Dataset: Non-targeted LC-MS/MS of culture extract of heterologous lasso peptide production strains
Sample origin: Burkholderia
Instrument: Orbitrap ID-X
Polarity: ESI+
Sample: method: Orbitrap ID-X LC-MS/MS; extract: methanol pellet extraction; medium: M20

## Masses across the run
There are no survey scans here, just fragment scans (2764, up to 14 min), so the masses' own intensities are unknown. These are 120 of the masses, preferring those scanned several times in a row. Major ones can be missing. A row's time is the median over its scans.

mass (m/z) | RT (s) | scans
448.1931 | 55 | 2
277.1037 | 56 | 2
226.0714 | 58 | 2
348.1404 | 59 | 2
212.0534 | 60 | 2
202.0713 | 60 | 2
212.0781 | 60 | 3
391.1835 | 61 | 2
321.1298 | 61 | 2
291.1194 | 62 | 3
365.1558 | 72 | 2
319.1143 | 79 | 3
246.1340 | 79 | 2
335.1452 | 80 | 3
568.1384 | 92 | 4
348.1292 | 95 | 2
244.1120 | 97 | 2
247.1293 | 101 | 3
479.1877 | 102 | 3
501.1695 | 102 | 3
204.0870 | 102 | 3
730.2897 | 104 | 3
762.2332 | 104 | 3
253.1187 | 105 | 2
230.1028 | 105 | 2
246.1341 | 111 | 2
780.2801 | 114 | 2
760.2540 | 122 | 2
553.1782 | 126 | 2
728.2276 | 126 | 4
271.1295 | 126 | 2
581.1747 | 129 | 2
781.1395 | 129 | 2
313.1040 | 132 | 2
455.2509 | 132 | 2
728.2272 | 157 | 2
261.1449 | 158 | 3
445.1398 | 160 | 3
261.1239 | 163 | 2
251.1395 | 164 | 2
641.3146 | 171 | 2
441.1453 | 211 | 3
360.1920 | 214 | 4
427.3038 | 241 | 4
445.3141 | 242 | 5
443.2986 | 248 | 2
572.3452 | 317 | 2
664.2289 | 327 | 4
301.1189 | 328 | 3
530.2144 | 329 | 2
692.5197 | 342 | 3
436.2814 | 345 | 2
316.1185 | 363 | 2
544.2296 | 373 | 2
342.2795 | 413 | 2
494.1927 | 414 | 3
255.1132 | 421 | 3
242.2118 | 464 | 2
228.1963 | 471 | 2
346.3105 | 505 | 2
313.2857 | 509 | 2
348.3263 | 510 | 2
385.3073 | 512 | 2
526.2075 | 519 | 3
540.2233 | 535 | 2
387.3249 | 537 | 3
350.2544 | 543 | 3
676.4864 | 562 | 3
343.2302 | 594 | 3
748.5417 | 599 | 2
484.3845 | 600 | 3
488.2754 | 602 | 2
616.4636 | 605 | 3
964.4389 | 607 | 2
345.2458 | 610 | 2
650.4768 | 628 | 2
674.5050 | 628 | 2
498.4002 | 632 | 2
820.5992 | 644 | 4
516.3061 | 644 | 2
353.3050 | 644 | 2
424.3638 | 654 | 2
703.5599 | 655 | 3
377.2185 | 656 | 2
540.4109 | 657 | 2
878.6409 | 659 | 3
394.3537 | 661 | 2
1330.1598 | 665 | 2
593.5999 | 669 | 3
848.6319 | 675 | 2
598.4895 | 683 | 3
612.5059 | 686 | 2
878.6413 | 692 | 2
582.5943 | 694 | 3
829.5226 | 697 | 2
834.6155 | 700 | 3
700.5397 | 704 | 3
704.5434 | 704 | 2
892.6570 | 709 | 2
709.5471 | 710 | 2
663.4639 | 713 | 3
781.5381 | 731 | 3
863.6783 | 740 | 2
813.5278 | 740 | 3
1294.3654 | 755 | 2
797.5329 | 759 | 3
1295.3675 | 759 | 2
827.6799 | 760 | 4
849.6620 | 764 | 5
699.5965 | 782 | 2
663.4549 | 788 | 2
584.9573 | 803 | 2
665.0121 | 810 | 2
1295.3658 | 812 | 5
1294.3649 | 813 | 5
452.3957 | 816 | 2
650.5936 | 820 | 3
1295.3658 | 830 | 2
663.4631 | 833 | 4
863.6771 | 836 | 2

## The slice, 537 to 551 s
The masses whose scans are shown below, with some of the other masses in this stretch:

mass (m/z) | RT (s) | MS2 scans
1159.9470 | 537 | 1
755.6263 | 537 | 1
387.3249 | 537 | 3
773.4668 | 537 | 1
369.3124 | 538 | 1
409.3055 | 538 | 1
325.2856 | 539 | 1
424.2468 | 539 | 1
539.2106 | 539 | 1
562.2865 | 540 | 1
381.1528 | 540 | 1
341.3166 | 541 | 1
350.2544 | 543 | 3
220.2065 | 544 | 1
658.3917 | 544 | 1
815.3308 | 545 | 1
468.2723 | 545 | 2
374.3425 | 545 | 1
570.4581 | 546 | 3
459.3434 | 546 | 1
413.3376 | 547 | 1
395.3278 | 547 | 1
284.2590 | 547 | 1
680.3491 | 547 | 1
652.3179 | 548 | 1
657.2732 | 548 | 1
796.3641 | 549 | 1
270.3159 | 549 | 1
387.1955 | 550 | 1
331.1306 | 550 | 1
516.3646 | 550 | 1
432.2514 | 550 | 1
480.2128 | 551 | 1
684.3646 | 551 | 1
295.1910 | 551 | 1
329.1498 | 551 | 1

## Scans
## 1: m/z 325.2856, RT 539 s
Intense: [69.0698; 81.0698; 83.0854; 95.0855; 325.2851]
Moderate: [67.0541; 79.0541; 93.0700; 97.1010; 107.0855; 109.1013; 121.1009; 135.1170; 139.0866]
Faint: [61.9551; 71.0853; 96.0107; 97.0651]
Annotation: Ion formula C19H37N2O2+; adduct and structure open. (p = 0.94).
Peak formulas, by exact mass: 325.2851: precursor | 139.0866: C7H11N2O+ | 135.1170: C10H15+ | 121.1009: C9H13+ | 109.1013: C8H13+ | 107.0855: C8H11+ | 97.1010: C7H13+ | 97.0651: C6H9O+ | 95.0855: C7H11+ | 93.0700: C7H9+ | 83.0854: C6H11+ | 81.0698: C6H9+ | 79.0541: C6H7+ | 71.0853: C5H11+ | 69.0698: C5H9+ | 67.0541: C5H7+

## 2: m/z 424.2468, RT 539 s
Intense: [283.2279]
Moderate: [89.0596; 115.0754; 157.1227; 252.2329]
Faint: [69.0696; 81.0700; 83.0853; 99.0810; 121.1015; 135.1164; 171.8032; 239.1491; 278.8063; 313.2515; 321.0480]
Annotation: [M+H]+ of LPE 14:1, C19H38NO7P (rule-based lipid annotation). The chain is known only by its carbons and double bonds.
Peak formulas, by exact mass: 283.2279: C17H31O3+ | 252.2329: C16H30NO+ | 157.1227: C9H17O2+ | 135.1164: C10H15+ | 121.1015: C9H13+ | 115.0754: C6H11O2+ | 99.0810: C6H11O+ | 89.0596: C4H9O2+ | 83.0853: C6H11+ | 81.0700: C6H9+ | 69.0696: C5H9+

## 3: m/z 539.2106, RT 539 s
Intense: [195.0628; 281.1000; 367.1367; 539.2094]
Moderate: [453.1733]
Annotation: Ion formula C24H36NaO12+; adduct and structure open. (p = 1.00).
Peak formulas, by exact mass: 539.2094: precursor | 367.1367: C16H24NaO8+ | 281.1000: C12H18NaO6+ | 195.0628: C8H12NaO4+

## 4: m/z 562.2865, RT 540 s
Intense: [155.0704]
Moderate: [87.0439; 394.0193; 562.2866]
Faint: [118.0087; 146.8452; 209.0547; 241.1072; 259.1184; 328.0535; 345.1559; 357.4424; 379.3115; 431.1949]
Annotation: By mass alone: 155.0704 C8H11O3+, 87.0439 C4H7O2+.

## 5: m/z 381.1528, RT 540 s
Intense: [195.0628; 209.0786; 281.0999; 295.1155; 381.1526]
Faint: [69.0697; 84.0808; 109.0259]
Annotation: Ion C17H26NaO8+, likely [M+Na]+ of C17H26O8; structure open. (p = 0.98).
Chance of each structure for C17H26O8 [M+Na]+: CC1CCC(=O)OC(C)CC(=O)OC(C)CC(=O)OC(C)CC(=O)O1 (in silico): 0.15 | CCC1CC(=O)OC(C)CC(=O)OC(C)CC(=O)OC(C)CC(=O)O1 (in silico): 0.05 | not listed: 0.80
Peak formulas, by exact mass: 381.1526: precursor | 295.1155: C13H20NaO6+ (C4H6O2 lost) | 281.0999: C12H18NaO6+ | 209.0786: C9H14NaO4+ | 195.0628: C8H12NaO4+

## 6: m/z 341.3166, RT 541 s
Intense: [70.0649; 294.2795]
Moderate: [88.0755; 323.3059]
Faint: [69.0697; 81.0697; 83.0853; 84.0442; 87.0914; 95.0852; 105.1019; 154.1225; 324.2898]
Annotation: Level 3: related to FA 16:1 amide of ornithine, with -CO (-27.9949 Da). So [M+H]+ of C20H40N2O2. The formula is firmer than the structure.
Peak formulas, by exact mass: 105.1019: C4H13N2O+ | 95.0852: C7H11+ | 88.0755: C4H10NO+ | 87.0914: C4H11N2+ | 83.0853: C6H11+ | 81.0697: C6H9+ | 70.0649: C4H8N+ | 69.0697: C5H9+

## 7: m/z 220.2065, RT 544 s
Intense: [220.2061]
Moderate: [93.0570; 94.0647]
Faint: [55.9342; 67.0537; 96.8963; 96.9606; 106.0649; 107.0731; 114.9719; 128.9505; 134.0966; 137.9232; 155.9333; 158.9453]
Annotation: Ion formula C15H26N+; adduct and structure open. (p = 1.00).
Peak formulas, by exact mass: 220.2061: precursor | 134.0966: C9H12N+ (C6H14 lost) | 106.0649: C7H8N+ | 94.0647: C6H8N+ | 93.0570: C6H7N+• | 67.0537: C5H7+

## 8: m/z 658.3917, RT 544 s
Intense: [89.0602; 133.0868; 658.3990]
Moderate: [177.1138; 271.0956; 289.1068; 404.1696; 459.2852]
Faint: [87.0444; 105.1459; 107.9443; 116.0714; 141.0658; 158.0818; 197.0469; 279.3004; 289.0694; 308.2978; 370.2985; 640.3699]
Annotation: By mass alone: 158.0818 C7H12NO3+, 89.0602 C4H9O2+, 87.0444 C4H7O2+. Often a marker: 89.0602 (polyethylene glycol unit); isomers are possible.

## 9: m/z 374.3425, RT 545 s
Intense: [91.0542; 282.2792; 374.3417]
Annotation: Ion formula C25H44NO+; adduct and structure open. (p = 0.99).
Chance of each structure: n-benzyloctadecanamide, CCCCCCCCCCCCCCCCCC(=O)NCc1ccccc1 as [M+H]+: 0.44 | benzyl-hexadecanoyl-dimethylazanium, CCCCCCCCCCCCCCCC(=O)[N+](C)(C)Cc1ccccc1 as [M]+: 0.17 | not listed: 0.39
Peak formulas, by exact mass: 374.3417: precursor | 282.2792: C18H36NO+ (C7H8 lost) | 91.0542: C7H7+

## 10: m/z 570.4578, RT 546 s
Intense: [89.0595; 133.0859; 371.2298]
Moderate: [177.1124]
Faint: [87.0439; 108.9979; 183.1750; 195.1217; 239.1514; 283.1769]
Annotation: Ion C29H64NO9+, likely [M+NH4]+ of C29H60O9; structure open. (p = 0.95).
Chance of each structure for C29H60O9 [M+NH4]+: CCCCCCCCCCCC(C)OCCOCCOCCOCCOCCOCCOCCOCCO: 0.26 | CCCCCCCCCCCCCOCCOCCOCCOCCOCCOCCOCCOCCO: 0.14 | CCCCCCCCCCC(CC)OCCOCCOCCOCCOCCOCCOCCOCCO (in silico): 0.04 | CCCCCCC(CCCCCC)OCCOCCOCCOCCOCCOCCOCCOCCO (in silico): 0.03 | not listed: 0.53
Peak formulas, by exact mass: 183.1750: C12H23O+ | 177.1124: C8H17O4+ | 133.0859: C6H13O3+ | 89.0595: C4H9O2+ | 87.0439: C4H7O2+

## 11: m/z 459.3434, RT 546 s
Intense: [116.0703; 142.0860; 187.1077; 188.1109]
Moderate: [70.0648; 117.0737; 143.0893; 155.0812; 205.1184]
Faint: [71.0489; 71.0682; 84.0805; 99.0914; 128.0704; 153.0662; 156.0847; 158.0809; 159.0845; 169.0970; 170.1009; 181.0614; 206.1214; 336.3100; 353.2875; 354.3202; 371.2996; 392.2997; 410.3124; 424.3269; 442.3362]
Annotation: Best ion formula, uncertain: C24H47N2O6+. (p = 0.82).
Peak formulas, by exact mass: 205.1184: C8H17N2O4+ | 187.1077: C8H15N2O3+ | 169.0970: C8H13N2O2+ | 158.0809: C7H12NO3+ | 155.0812: C7H11N2O2+ | 142.0860: C7H12NO2+ | 116.0703: C5H10NO2+ | 99.0914: C5H11N2+ | 70.0648: C4H8N+

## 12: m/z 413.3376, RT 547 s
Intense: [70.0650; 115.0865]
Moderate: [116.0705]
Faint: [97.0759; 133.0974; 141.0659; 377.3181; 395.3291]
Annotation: Level 3: related to FA 16:1 amide of ornithine, with +C2H4O (+44.0262 Da). So [M+H]+ of C23H44N2O4.
Peak formulas, by exact mass: 133.0974: C5H13N2O2+ | 116.0705: C5H10NO2+ | 115.0865: C5H11N2O+ | 97.0759: C5H9N2+ | 70.0650: C4H8N+

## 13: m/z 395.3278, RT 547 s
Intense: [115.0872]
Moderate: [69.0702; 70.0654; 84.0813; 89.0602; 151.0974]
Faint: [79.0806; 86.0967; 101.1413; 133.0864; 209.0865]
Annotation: Comes out with scan 12, and together they fit one molecule, C23H44N2O4, as [M+H]+ there and [M+H-H2O]+ here. So this ion is probably C23H43N2O3+.
Peak formulas, by exact mass: 115.0872: C5H11N2O+ | 86.0967: C5H12N+ | 84.0813: C5H10N+ | 70.0654: C4H8N+ | 69.0702: C5H9+

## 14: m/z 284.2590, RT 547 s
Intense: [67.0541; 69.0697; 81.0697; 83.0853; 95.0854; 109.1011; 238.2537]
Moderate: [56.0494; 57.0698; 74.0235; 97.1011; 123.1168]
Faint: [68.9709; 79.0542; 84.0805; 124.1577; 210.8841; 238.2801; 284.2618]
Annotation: Ion C17H34NO2+, likely [M+H]+ of C17H33NO2; structure open. (p = 0.92).
Chance of each structure for C17H33NO2 [M+H]+: CCCCCCCCCCCC1CCCC(C(=O)O)N1 (in silico): 0.09 | CCCCCCC=CCCCCCCCC(N)C(=O)O (in silico): 0.08 | 5-dodecylpyrrolidine-2-carboxylic acid, CCCCCCCCCCCCC1CCC(C(=O)O)N1: 0.08 | not listed: 0.75
Peak formulas, by exact mass: 238.2537: C16H32N+ (CH2O2 lost) | 123.1168: C9H15+ | 109.1011: C8H13+ | 97.1011: C7H13+ | 95.0854: C7H11+ | 84.0805: C5H10N+ | 83.0853: C6H11+ | 81.0697: C6H9+ | 79.0542: C6H7+ | 74.0235: C2H4NO2+ | 69.0697: C5H9+ | 67.0541: C5H7+ | 57.0698: C4H9+ | 56.0494: C3H6N+

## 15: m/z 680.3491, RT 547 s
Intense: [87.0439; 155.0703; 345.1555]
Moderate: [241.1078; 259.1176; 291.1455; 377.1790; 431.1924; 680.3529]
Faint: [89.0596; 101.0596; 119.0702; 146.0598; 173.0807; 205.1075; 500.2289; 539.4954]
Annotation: Tentative formulas, best first: C31H54NO15+, score 0.66. If right, neutral C31H50O15, [M+NH4]+. Assuming C31H54NO15+: fragment formulas: 431.1924 C20H31O10+, 377.1790 C17H29O9+, 345.1555 C16H25O8+, 259.1176 C12H19O6+, 241.1078 C12H17O5+, 205.1075 C9H17O5+, 173.0807 C8H13O4+, 155.0703 C8H11O3+, 119.0702 C5H11O3+, 101.0596 C5H9O2+, 89.0596 C4H9O2+, 87.0439 C4H7O2+.

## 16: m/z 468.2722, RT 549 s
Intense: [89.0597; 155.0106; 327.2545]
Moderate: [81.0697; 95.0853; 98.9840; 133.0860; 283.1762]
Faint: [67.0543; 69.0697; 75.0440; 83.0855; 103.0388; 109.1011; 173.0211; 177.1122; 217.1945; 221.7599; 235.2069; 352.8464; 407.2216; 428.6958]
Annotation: Ion formula C21H43NO8P+; adduct and structure open. (p = 1.00).
Peak formulas, by exact mass: 217.1945: C16H25+ | 177.1122: C8H17O4+ | 173.0211: C3H10O6P+ | 155.0106: C3H8O5P+ | 133.0860: C6H13O3+ | 109.1011: C8H13+ | 103.0388: C4H7O3+ | 98.9840: H4O4P+ | 95.0853: C7H11+ | 89.0597: C4H9O2+ | 83.0855: C6H11+ | 81.0697: C6H9+ | 75.0440: C3H7O2+ | 69.0697: C5H9+ | 67.0543: C5H7+

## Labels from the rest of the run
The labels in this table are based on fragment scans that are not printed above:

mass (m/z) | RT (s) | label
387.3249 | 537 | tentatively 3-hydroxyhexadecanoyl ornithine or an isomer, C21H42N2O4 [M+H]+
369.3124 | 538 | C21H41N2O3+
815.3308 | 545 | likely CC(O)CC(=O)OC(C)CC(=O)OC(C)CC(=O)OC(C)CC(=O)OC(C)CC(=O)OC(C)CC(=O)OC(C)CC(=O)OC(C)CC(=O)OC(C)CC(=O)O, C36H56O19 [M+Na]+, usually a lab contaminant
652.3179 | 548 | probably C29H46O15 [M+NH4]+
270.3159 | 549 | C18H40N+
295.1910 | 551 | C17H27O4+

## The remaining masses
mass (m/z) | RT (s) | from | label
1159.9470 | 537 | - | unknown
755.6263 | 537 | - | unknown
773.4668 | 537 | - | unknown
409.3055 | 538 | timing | probably [M+Na]+ of the molecule that gives 387.3249 (tentatively 3-hydroxyhexadecanoyl ornithine or an isomer)
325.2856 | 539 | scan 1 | C19H37N2O2+
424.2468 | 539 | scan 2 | LPE 14:1, C19H38NO7P [M+H]+
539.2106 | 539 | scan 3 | C24H36NaO12+
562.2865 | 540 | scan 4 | unknown
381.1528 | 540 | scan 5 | probably C17H26O8 [M+Na]+
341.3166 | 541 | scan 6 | probably C20H40N2O2 [M+H]+
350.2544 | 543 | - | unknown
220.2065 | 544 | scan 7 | C15H26N+
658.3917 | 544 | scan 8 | unknown
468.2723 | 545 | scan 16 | C21H43NO8P+
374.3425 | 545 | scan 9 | C25H44NO+
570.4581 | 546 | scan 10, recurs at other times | probably C29H60O9 [M+NH4]+ (perhaps background, or a peak's tail)
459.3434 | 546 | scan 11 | tentatively C24H47N2O6+
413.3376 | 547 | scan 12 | probably C23H44N2O4 [M+H]+
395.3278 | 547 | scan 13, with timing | probably [M+H-H2O]+ of the molecule that gives 413.3376 (C23H44N2O4)
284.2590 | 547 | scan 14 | probably C17H33NO2 [M+H]+
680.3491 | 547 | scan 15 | unknown
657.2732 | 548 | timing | probably [M+Na]+ of the molecule that gives 652.3179 (C29H46O15)
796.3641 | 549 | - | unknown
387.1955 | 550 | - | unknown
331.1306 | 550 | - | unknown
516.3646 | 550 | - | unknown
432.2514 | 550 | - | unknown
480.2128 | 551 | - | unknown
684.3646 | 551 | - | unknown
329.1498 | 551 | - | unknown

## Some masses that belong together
- At 537 s, 2 masses probably come from one molecule, tentatively 3-hydroxyhexadecanoyl ornithine or an isomer (C21H42N2O4): 387.3249 [M+H]+ and 409.3055 [M+Na]+.
- At 547 s, 2 masses probably come from one molecule, C23H44N2O4: 413.3376 [M+H]+ and 395.3278 [M+H-H2O]+.
- At 548 s, 2 masses probably come from one molecule, C29H46O15: 652.3179 [M+NH4]+ and 657.2732 [M+Na]+.